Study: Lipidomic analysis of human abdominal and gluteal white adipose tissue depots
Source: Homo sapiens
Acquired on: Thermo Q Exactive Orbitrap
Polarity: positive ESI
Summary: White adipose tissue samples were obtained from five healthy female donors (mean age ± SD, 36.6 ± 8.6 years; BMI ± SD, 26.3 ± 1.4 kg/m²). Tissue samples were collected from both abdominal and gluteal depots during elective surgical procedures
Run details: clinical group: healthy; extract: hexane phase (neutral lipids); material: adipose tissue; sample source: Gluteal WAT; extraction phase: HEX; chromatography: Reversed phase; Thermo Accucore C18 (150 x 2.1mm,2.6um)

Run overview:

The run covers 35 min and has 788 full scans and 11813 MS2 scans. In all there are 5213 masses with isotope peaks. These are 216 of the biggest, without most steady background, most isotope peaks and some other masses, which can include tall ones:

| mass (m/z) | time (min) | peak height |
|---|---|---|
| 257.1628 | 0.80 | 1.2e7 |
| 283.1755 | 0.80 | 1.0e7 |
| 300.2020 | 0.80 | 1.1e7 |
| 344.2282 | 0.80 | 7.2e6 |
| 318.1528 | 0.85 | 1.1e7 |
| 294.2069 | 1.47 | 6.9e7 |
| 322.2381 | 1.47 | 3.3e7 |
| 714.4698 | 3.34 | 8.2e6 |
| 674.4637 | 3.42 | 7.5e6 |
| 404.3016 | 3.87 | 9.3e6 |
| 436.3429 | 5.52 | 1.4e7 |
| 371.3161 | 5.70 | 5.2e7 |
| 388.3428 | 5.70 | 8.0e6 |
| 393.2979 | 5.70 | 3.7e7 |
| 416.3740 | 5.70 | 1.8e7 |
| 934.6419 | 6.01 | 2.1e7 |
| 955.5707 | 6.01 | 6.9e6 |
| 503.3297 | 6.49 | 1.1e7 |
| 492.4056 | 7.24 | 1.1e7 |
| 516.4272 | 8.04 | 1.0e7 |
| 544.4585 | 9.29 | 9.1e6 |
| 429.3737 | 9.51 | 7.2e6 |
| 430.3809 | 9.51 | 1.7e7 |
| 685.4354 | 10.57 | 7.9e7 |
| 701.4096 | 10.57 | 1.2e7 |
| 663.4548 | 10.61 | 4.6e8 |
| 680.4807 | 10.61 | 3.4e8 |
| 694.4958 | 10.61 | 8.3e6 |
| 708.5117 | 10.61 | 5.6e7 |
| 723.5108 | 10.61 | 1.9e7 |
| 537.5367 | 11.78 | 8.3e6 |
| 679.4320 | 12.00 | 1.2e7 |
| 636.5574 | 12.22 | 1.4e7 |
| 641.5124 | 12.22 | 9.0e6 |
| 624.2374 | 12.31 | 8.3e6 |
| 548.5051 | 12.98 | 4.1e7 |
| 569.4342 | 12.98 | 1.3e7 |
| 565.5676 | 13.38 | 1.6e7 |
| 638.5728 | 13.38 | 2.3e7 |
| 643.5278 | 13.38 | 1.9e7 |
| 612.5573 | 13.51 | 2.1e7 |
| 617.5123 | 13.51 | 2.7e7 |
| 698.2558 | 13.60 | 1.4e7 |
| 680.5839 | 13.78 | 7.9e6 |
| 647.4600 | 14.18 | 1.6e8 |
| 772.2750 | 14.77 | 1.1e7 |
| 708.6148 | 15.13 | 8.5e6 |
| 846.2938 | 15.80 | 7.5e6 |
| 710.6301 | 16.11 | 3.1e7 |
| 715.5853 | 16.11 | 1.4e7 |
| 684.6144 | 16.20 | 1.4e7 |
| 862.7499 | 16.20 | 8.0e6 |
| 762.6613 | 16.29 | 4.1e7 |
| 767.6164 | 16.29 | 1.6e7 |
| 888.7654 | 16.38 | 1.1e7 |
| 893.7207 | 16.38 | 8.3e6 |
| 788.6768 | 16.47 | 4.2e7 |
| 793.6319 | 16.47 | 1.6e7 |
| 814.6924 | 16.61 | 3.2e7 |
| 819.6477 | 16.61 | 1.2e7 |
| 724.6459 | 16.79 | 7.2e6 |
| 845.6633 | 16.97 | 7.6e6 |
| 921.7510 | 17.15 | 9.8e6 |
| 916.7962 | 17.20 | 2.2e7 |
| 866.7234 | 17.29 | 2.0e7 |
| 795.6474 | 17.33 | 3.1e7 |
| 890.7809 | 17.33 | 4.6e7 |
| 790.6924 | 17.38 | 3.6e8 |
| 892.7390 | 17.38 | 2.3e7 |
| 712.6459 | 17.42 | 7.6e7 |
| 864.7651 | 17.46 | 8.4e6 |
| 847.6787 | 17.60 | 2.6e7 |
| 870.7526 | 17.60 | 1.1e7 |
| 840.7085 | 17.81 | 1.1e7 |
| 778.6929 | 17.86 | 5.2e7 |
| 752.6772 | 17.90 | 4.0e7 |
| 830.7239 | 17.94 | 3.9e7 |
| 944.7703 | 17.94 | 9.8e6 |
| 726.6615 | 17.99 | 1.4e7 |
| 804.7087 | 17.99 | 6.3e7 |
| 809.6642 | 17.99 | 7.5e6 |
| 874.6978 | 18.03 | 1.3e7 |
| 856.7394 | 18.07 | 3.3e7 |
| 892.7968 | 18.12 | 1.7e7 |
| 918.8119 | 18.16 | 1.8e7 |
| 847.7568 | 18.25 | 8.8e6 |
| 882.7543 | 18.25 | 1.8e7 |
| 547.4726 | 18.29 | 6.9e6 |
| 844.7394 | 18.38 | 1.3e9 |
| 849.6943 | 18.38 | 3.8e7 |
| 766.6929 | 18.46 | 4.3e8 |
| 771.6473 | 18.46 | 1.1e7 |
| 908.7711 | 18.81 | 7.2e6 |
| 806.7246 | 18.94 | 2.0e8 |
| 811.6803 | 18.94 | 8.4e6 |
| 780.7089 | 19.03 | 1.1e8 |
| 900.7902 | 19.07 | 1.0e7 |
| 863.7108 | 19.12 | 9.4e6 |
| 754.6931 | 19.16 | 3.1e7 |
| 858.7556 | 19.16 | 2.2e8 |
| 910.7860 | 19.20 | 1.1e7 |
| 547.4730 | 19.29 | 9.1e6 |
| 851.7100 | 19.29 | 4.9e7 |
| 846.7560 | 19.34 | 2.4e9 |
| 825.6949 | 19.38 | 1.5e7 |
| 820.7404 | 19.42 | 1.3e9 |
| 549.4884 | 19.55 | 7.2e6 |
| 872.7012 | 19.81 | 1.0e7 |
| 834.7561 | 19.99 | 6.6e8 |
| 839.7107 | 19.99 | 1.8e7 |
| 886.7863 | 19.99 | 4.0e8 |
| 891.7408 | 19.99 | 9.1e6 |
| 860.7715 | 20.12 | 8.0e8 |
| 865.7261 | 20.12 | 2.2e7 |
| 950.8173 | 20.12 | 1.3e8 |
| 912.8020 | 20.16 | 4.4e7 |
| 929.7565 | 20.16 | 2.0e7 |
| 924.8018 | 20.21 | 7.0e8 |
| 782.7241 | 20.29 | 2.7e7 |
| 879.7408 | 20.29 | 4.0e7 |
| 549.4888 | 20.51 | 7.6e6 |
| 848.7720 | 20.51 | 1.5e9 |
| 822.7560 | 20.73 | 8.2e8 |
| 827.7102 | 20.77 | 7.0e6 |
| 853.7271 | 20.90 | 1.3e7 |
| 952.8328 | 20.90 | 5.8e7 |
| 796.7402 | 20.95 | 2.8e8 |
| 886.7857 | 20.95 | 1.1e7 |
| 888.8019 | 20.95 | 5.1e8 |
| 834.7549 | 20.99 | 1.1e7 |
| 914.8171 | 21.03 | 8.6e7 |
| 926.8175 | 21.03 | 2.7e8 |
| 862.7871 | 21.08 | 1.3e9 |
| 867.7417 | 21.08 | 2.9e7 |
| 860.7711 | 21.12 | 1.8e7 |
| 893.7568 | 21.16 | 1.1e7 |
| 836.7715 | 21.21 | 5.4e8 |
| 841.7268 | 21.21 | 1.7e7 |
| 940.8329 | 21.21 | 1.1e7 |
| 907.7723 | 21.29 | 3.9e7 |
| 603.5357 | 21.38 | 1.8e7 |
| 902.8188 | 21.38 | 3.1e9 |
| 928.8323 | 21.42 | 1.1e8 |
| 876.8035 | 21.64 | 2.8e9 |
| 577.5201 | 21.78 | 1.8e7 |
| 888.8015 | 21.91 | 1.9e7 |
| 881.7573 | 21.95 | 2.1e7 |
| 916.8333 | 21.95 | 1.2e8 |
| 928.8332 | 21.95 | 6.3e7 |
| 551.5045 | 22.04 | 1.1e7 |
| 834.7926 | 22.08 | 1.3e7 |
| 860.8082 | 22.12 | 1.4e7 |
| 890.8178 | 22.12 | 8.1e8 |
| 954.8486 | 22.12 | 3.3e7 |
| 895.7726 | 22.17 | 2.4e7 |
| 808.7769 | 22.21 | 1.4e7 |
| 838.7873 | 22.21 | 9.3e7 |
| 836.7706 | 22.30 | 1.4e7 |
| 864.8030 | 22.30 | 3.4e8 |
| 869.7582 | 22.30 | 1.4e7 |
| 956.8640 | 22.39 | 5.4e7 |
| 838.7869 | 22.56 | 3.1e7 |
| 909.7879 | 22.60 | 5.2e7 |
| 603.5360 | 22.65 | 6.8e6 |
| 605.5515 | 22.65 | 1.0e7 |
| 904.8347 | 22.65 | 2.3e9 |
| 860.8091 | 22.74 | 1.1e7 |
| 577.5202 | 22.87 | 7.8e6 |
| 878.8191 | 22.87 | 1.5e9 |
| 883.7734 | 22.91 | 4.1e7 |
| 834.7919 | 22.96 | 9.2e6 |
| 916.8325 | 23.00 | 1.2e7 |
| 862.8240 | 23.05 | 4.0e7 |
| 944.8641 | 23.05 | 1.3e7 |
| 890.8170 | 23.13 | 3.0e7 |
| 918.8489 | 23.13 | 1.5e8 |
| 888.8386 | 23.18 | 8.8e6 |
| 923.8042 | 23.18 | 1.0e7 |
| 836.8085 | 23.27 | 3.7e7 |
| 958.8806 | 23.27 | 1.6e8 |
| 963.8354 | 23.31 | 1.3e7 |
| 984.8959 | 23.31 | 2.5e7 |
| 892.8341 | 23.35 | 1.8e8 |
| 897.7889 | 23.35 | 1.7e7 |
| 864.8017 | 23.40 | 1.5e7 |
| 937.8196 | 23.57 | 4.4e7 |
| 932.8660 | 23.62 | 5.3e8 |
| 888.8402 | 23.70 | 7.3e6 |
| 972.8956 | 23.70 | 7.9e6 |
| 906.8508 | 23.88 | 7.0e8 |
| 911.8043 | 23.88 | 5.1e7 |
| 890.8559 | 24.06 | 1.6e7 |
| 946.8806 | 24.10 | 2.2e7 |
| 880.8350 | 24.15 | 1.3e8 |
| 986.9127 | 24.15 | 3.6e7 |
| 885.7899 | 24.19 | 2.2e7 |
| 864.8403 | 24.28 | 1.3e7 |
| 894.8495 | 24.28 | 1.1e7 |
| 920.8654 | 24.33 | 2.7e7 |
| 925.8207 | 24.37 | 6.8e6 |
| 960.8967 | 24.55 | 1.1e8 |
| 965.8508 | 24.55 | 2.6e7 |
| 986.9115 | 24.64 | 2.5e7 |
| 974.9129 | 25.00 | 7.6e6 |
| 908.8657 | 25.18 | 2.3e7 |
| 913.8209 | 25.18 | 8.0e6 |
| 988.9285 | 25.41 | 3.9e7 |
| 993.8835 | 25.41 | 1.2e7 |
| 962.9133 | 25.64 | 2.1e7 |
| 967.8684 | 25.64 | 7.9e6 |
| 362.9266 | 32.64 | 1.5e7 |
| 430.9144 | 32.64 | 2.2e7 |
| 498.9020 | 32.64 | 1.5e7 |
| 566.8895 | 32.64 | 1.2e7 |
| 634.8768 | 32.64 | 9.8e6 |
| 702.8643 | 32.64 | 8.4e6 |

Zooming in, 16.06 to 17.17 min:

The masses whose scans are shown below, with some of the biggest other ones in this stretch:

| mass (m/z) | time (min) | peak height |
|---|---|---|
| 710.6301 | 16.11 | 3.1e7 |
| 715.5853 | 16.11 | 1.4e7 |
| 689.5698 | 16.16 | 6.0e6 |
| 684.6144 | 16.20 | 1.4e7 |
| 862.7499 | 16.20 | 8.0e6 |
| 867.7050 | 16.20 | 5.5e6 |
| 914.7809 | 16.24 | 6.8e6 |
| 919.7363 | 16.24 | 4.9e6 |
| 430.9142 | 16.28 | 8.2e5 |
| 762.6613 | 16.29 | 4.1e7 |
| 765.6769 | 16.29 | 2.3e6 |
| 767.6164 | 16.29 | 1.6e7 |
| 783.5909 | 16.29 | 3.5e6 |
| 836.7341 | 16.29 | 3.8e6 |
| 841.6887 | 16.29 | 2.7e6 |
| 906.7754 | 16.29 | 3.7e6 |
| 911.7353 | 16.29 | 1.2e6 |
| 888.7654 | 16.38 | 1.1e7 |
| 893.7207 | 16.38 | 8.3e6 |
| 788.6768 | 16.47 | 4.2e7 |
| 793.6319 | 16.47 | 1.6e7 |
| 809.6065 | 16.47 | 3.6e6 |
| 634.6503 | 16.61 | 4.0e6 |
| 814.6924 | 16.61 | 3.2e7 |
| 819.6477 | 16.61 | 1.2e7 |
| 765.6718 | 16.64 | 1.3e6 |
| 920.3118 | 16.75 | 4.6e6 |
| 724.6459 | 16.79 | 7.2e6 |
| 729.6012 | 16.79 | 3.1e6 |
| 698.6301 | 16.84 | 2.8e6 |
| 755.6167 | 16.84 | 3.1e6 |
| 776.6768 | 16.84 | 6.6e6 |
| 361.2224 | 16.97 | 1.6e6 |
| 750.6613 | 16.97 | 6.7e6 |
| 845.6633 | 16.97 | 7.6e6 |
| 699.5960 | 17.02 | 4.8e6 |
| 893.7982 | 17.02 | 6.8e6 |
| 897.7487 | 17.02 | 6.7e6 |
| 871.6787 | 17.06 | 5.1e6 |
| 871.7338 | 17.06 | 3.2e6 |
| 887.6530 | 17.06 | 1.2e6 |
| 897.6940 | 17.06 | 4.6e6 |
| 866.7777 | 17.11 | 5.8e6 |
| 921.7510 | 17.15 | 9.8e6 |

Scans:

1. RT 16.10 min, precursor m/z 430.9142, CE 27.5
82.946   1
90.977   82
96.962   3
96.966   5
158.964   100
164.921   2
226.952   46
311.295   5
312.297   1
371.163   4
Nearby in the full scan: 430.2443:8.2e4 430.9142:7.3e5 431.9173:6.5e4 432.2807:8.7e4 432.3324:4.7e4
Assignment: Likely salt cluster ion.

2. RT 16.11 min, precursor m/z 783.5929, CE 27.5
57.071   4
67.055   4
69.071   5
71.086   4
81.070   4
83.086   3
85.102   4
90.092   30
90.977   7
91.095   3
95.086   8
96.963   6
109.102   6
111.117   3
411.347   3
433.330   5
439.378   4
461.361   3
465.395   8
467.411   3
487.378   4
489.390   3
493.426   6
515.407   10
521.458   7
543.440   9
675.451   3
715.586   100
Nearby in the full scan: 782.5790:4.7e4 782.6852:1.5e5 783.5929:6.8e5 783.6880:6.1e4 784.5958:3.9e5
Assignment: Ion formula C47H84KO6+; adduct and structure open. This ion alone may not settle the call.

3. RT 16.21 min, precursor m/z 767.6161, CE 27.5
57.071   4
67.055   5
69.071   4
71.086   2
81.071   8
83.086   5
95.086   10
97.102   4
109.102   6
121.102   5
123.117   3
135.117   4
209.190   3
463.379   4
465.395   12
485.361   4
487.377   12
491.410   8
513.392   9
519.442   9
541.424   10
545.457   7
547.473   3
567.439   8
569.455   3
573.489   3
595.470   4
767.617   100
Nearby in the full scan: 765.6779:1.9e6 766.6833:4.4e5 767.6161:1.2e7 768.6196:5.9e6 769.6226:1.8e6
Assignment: Comes out with scan 2, and the two masses fit one molecule, C47H84O6, as [M+K]+ there and [M+Na]+ here. So this ion is probably C47H84NaO6+.
Peak assignments: 767.617 C47H84NaO6+ (precursor); 595.470 C37H64NaO4+ (C10H20O2 lost); 567.439 C35H60NaO4+; 541.424 C33H58NaO4+; 513.392 C31H54NaO4+; 487.377 C29H52NaO4+; 485.361 C29H50NaO4+; 209.190 C14H25O+; 109.102 C8H13+; 97.102 C7H13+; 95.086 C7H11+; 83.086 C6H11+; 81.071 C6H9+; 71.086 C5H11+; 69.071 C5H9+; 67.055 C5H7+; 57.071 C4H9+

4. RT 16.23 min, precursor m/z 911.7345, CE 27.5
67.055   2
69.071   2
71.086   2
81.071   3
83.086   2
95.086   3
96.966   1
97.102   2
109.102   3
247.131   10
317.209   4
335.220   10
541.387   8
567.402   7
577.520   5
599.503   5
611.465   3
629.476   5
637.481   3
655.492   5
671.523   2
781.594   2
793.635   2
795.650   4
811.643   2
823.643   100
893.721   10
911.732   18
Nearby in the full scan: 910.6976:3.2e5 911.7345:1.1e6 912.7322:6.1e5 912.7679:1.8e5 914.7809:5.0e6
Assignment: Tentative composition C55H100NaO8+.

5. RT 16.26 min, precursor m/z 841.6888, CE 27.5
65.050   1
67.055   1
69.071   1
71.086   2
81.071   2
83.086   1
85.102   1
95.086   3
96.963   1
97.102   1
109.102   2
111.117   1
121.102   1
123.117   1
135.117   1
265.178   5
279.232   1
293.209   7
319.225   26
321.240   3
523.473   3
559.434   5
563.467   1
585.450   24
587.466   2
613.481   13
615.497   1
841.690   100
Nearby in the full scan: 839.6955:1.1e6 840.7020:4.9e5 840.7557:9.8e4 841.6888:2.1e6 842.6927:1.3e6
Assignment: Tentative composition C51H94NaO7+.
Peak assignments: 841.690 C51H94NaO7+ (precursor); 613.481 C37H66NaO5+; 587.466 C35H64NaO5+; 585.450 C35H62NaO5+; 563.467 C33H64NaO5+; 559.434 C33H60NaO5+; 321.240 C18H34NaO3+; 319.225 C18H32NaO3+; 293.209 C16H30NaO3+; 265.178 C14H26NaO3+; 109.102 C8H13+; 97.102 C7H13+; 95.086 C7H11+; 83.086 C6H11+; 81.071 C6H9+; 71.086 C5H11+; 69.071 C5H9+; 67.055 C5H7+

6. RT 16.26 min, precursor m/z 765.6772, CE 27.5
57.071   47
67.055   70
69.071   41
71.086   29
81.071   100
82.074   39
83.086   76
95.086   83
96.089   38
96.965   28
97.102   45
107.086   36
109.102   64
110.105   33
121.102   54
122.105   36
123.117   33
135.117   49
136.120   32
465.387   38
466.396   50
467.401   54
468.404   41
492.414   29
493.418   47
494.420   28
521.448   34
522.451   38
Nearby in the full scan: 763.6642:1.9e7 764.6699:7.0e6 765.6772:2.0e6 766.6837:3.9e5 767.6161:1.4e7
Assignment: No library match. No confident formula. Fragments with one fitting formula: 109.102 C8H13+, 107.086 C8H11+, 97.102 C7H13+, 95.086 C7H11+, 83.086 C6H11+, 81.071 C6H9+, 71.086 C5H11+, 69.071 C5H9+, 67.055 C5H7+, 57.071 C4H9+.

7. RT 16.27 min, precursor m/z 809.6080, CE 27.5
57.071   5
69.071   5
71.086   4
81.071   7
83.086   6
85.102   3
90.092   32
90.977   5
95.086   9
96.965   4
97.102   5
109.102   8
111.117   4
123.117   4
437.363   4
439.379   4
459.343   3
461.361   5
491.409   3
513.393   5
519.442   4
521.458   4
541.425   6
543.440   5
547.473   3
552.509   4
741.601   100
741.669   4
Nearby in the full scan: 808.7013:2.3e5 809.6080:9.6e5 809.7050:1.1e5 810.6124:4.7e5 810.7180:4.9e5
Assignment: Ion formula C49H86KO6+; adduct and structure open. This ion alone may not settle the call.

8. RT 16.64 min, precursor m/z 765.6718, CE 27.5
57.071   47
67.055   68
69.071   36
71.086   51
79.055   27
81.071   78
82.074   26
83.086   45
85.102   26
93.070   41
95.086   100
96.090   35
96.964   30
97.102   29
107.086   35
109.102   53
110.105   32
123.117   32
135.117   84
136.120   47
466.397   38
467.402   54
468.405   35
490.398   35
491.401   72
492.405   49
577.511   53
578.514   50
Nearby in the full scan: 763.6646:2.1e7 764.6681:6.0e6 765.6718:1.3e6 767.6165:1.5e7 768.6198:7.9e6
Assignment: Ion formula C46H89N2O6+; adduct and structure open. This ion alone may not settle the call.
Peak assignments: 577.511 C36H67NO4+•; 109.102 C8H13+; 107.086 C8H11+; 97.102 C7H13+; 95.086 C7H11+; 93.070 C7H9+; 85.102 C6H13+; 83.086 C6H11+; 81.071 C6H9+; 79.055 C6H7+; 71.086 C5H11+; 69.071 C5H9+; 67.055 C5H7+; 57.071 C4H9+

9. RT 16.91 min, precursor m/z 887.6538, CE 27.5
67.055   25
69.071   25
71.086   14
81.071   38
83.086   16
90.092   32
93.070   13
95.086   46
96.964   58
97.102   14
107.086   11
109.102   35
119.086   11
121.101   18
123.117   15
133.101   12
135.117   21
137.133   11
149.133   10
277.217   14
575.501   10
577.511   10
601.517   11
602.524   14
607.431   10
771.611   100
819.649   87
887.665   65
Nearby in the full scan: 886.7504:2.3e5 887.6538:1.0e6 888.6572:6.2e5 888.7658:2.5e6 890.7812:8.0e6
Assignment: Tentative composition C55H92KO6+.
Peak assignments: 887.665 C55H92KO6+ (precursor); 771.611 C50H84KO3+ (C5H8O3 lost); 602.524 C41H71K+•; 277.217 C18H29O2+; 137.133 C10H17+; 133.101 C10H13+; 119.086 C9H11+; 109.102 C8H13+; 107.086 C8H11+; 97.102 C7H13+; 95.086 C7H11+; 93.070 C7H9+; 83.086 C6H11+; 81.071 C6H9+; 71.086 C5H11+; 69.071 C5H9+; 67.055 C5H7+

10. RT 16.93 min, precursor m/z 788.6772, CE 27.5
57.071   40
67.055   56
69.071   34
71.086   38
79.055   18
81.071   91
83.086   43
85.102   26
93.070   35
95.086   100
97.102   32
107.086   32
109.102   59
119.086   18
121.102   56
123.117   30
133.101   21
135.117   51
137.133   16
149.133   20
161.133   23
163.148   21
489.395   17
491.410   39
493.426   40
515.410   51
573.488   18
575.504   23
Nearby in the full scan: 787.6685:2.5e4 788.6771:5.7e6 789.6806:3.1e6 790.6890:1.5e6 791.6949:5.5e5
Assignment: This mass peaks at the same time as that of scan 7, and together they fit one molecule, C49H86O6, as [M+K]+ there and [M+NH4]+ here. Lipid: TG 46:4 (C49H86O6, [M+NH4]+).
Peak assignments: 575.504 C37H67O4+; 515.410 C33H55O4+; 493.426 C31H57O4+; 491.410 C31H55O4+; 489.395 C31H53O4+; 163.148 C12H19+; 161.133 C12H17+; 137.133 C10H17+; 133.101 C10H13+; 119.086 C9H11+; 109.102 C8H13+; 107.086 C8H11+; 97.102 C7H13+; 95.086 C7H11+; 93.070 C7H9+; 85.102 C6H13+; 83.086 C6H11+; 81.071 C6H9+; 79.055 C6H7+; 71.086 C5H11+; 69.071 C5H9+; 67.055 C5H7+; 57.071 C4H9+

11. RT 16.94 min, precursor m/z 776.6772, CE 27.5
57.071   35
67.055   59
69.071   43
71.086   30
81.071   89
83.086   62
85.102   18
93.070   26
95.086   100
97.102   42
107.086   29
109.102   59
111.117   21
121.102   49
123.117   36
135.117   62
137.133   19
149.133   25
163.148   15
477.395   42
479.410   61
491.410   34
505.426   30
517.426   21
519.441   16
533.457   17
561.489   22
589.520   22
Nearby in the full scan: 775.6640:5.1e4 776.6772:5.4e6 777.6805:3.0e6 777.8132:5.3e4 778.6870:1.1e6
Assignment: [M+NH4]+ of TG 45:3, C48H86O6 (rule-based lipid annotation). Sum composition; the individual chains are not resolved.
Peak assignments: 589.520 C38H69O4+ (C10H21NO2 lost); 561.489 C36H65O4+; 533.457 C34H61O4+; 519.441 C33H59O4+; 517.426 C33H57O4+; 505.426 C32H57O4+; 491.410 C31H55O4+; 479.410 C30H55O4+; 477.395 C30H53O4+; 163.148 C12H19+; 137.133 C10H17+; 111.117 C8H15+; 109.102 C8H13+; 107.086 C8H11+; 97.102 C7H13+; 95.086 C7H11+; 93.070 C7H9+; 85.102 C6H13+; 83.086 C6H11+; 81.071 C6H9+; 71.086 C5H11+; 69.071 C5H9+; 67.055 C5H7+; 57.071 C4H9+

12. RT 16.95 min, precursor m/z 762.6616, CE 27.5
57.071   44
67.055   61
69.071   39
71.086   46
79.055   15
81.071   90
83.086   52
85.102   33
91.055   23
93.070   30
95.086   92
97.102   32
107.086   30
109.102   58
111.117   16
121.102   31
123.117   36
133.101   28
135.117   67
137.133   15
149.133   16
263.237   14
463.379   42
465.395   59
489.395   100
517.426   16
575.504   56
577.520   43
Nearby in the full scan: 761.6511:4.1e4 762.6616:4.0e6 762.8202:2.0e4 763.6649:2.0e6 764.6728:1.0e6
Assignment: This mass peaks at the same time as that of scan 2, and the two masses fit one molecule, C47H84O6, as [M+K]+ there and [M+NH4]+ here. Level 3: TG 44:3 | C47H84O6 | [M+NH4]+.
Peak assignments: 577.520 C37H69O4+ (C10H19NO2 lost); 575.504 C37H67O4+ (C10H21NO2 lost); 517.426 C33H57O4+; 489.395 C31H53O4+; 465.395 C29H53O4+; 463.379 C29H51O4+; 263.237 C18H31O+; 137.133 C10H17+; 133.101 C10H13+; 111.117 C8H15+; 109.102 C8H13+; 107.086 C8H11+; 97.102 C7H13+; 95.086 C7H11+; 93.070 C7H9+; 91.055 C7H7+; 85.102 C6H13+; 83.086 C6H11+; 81.071 C6H9+; 79.055 C6H7+; 71.086 C5H11+; 69.071 C5H9+; 67.055 C5H7+; 57.071 C4H9+

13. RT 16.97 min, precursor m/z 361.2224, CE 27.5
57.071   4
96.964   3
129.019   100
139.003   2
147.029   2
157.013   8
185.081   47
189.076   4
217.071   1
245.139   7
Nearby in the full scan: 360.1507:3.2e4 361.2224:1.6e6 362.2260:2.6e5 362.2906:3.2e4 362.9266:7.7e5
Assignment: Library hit: Tributyl citrate; C18H32O7; [M+H]+; CCCCOC(=O)CC(O)(CC(=O)OCCCC)C(=O)OCCCC. Regioisomers cannot be ruled out by MS2.
Peak assignments: 185.081 C9H13O4+ (C9H20O3 lost); 157.013 C6H5O5+; 129.019 C5H5O4+; 57.071 C4H9+ (*CCCC)

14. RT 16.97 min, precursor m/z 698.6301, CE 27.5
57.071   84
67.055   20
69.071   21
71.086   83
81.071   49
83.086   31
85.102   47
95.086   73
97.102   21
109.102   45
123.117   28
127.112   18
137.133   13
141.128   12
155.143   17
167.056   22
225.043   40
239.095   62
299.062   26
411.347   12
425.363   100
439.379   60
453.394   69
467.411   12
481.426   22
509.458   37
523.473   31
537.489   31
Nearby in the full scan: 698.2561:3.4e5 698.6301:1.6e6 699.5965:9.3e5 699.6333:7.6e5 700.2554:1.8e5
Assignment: Ion formula C42H84NO6+; adduct and structure open.
Peak assignments: 537.489 C34H65O4+ (C8H19NO2 lost); 523.473 C33H63O4+ (C9H21NO2 lost); 509.458 C32H61O4+ (C10H23NO2 lost); 481.426 C30H57O4+; 467.411 C29H55O4+; 453.394 C28H53O4+; 439.379 C27H51O4+; 425.363 C26H49O4+; 167.056 C5H11O6+; 155.143 C10H19O+; 141.128 C9H17O+; 137.133 C10H17+; 127.112 C8H15O+; 109.102 C8H13+; 97.102 C7H13+; 95.086 C7H11+; 85.102 C6H13+; 83.086 C6H11+; 81.071 C6H9+; 71.086 C5H11+; 69.071 C5H9+; 67.055 C5H7+; 57.071 C4H9+

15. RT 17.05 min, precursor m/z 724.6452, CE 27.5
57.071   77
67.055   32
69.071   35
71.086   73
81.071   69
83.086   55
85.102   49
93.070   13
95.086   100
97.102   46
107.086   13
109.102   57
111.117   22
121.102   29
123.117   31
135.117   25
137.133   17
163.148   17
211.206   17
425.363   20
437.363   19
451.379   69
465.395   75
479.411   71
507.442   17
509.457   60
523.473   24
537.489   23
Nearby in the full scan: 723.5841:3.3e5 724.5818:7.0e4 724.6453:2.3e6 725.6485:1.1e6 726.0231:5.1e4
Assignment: Level 3: TG 41:1 | C44H82O6 | [M+NH4]+.
Peak assignments: 537.489 C34H65O4+ (C10H21NO2 lost); 523.473 C33H63O4+; 509.457 C32H61O4+; 507.442 C32H59O4+; 479.411 C30H55O4+; 465.395 C29H53O4+; 451.379 C28H51O4+; 437.363 C27H49O4+; 425.363 C26H49O4+; 211.206 C14H27O+; 163.148 C12H19+; 137.133 C10H17+; 111.117 C8H15+; 109.102 C8H13+; 107.086 C8H11+; 97.102 C7H13+; 95.086 C7H11+; 93.070 C7H9+; 85.102 C6H13+; 83.086 C6H11+; 81.071 C6H9+; 71.086 C5H11+; 69.071 C5H9+; 67.055 C5H7+; 57.071 C4H9+

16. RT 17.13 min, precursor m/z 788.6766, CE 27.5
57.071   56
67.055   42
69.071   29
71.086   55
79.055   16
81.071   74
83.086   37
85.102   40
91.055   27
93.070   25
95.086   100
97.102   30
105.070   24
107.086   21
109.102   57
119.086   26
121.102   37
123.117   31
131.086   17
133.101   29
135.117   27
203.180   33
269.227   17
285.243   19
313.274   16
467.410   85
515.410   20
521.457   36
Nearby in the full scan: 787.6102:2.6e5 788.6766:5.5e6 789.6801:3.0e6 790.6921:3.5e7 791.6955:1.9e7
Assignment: This mass peaks at the same time as that of scan 7, and the two masses fit one molecule, C49H86O6, as [M+K]+ there and [M+NH4]+ here. The ion is then C49H90NO6+.
Peak assignments: 521.457 C33H61O4+; 515.410 C33H55O4+; 467.410 C29H55O4+; 269.227 C20H29+; 203.180 C15H23+; 133.101 C10H13+; 131.086 C10H11+; 119.086 C9H11+; 109.102 C8H13+; 107.086 C8H11+; 105.070 C8H9+; 97.102 C7H13+; 95.086 C7H11+; 93.070 C7H9+; 91.055 C7H7+; 85.102 C6H13+; 83.086 C6H11+; 81.071 C6H9+; 79.055 C6H7+; 71.086 C5H11+; 69.071 C5H9+; 67.055 C5H7+; 57.071 C4H9+

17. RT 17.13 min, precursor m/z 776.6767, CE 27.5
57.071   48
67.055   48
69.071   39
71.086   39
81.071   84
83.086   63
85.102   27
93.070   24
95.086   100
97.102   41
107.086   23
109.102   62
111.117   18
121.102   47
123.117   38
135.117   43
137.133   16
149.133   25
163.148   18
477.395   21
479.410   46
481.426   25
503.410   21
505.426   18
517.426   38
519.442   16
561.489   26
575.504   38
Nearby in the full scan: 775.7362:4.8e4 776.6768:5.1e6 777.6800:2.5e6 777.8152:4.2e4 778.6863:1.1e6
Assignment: Level 3: TG 45:3 | C48H86O6 | [M+NH4]+.
Peak assignments: 575.504 C37H67O4+; 561.489 C36H65O4+; 519.442 C33H59O4+; 517.426 C33H57O4+; 505.426 C32H57O4+; 503.410 C32H55O4+; 481.426 C30H57O4+; 479.410 C30H55O4+; 477.395 C30H53O4+; 163.148 C12H19+; 137.133 C10H17+; 111.117 C8H15+; 109.102 C8H13+; 107.086 C8H11+; 97.102 C7H13+; 95.086 C7H11+; 93.070 C7H9+; 85.102 C6H13+; 83.086 C6H11+; 81.071 C6H9+; 71.086 C5H11+; 69.071 C5H9+; 67.055 C5H7+; 57.071 C4H9+

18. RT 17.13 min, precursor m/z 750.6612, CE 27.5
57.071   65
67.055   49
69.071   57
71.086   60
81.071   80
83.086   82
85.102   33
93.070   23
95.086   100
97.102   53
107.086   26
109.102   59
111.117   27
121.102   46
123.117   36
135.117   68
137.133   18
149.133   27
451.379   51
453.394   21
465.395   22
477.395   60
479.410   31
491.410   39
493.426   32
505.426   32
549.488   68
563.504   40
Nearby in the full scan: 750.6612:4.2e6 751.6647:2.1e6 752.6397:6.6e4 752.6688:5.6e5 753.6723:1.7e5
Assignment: Level 3: TG 43:2 | C46H84O6 | [M+NH4]+. Only the total of carbons and double bonds is known.
Peak assignments: 549.488 C35H65O4+; 505.426 C32H57O4+; 493.426 C31H57O4+; 491.410 C31H55O4+; 479.410 C30H55O4+; 477.395 C30H53O4+; 465.395 C29H53O4+; 137.133 C10H17+; 111.117 C8H15+; 109.102 C8H13+; 107.086 C8H11+; 97.102 C7H13+; 95.086 C7H11+; 93.070 C7H9+; 85.102 C6H13+; 83.086 C6H11+; 81.071 C6H9+; 71.086 C5H11+; 69.071 C5H9+; 67.055 C5H7+; 57.071 C4H9+

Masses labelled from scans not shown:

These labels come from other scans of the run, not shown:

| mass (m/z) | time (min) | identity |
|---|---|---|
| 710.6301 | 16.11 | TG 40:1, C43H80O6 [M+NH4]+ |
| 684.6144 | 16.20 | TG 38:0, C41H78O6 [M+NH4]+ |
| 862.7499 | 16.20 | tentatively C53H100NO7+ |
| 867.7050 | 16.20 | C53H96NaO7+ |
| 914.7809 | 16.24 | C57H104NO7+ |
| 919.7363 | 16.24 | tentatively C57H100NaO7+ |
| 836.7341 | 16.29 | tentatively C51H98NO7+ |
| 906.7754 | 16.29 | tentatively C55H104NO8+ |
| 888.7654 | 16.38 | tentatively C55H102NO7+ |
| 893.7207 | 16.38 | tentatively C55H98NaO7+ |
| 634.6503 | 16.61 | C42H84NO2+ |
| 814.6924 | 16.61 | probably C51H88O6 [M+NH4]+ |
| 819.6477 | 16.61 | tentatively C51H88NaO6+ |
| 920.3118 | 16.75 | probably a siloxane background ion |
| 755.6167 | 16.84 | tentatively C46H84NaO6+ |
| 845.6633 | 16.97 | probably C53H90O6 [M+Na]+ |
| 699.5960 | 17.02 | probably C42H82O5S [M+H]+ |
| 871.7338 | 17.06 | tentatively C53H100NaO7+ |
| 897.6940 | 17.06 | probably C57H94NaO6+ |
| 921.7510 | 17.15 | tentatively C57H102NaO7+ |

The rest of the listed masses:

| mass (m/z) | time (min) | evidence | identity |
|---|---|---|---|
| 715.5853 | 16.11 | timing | probably [M+Na]+ of the molecule that gives 710.6301 (TG 40:1) |
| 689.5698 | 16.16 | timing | probably [M+Na]+ of the molecule that gives 684.6144 (TG 38:0) |
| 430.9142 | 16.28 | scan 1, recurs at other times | probably a salt cluster ion (perhaps background, or a peak's tail) |
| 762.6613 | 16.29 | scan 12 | TG 44:3, C47H84O6 [M+NH4]+ |
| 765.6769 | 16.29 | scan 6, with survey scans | probably an isotope peak of 762.6613 |
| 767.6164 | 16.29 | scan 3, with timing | probably [M+Na]+ of the molecule that gives 762.6613 (TG 44:3) |
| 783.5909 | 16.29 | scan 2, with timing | probably [M+K]+ of the molecule that gives 762.6613 (TG 44:3) |
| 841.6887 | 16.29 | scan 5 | tentatively C51H94NaO7+ |
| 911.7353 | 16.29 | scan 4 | tentatively C55H100NaO8+ |
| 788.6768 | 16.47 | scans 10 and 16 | TG 46:4, C49H86O6 [M+NH4]+ |
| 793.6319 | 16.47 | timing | probably [M+Na]+ of the molecule that gives 788.6768 (TG 46:4) |
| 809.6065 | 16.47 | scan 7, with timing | probably [M+K]+ of the molecule that gives 788.6768 (TG 46:4) |
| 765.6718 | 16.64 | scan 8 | probably C46H89N2O6+ |
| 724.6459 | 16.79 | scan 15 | TG 41:1, C44H82O6 [M+NH4]+ |
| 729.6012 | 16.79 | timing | probably [M+Na]+ of the molecule that gives 724.6459 (TG 41:1) |
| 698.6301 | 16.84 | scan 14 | C42H84NO6+ |
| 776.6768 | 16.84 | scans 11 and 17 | TG 45:3, C48H86O6 [M+NH4]+ |
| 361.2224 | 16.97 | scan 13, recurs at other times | putatively Tributyl citrate, C18H32O7 [M+H]+, usually a lab contaminant (perhaps background, or a peak's tail) |
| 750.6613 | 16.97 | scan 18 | TG 43:2, C46H84O6 [M+NH4]+ |
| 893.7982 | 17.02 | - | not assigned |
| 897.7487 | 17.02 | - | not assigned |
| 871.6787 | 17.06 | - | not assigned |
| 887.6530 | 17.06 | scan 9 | tentatively C55H92KO6+ |
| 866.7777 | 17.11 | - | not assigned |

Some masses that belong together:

- At 16.11 min, 2 masses probably come from one molecule, TG 40:1 (C43H80O6): 710.6301 [M+NH4]+ and 715.5853 [M+Na]+.
- At 16.20 min, 2 masses probably come from one molecule, TG 38:0 (C41H78O6): 684.6144 [M+NH4]+ and 689.5698 [M+Na]+.
- At 16.29 min, 3 masses probably come from one molecule, TG 44:3 (C47H84O6): 762.6613 [M+NH4]+, 767.6164 [M+Na]+ and 783.5909 [M+K]+.
- At 16.47 min, 3 masses probably come from one molecule, TG 46:4 (C49H86O6): 788.6768 [M+NH4]+, 793.6319 [M+Na]+ and 809.6065 [M+K]+.
- At 16.79 min, 2 masses probably come from one molecule, TG 41:1 (C44H82O6): 724.6459 [M+NH4]+ and 729.6012 [M+Na]+.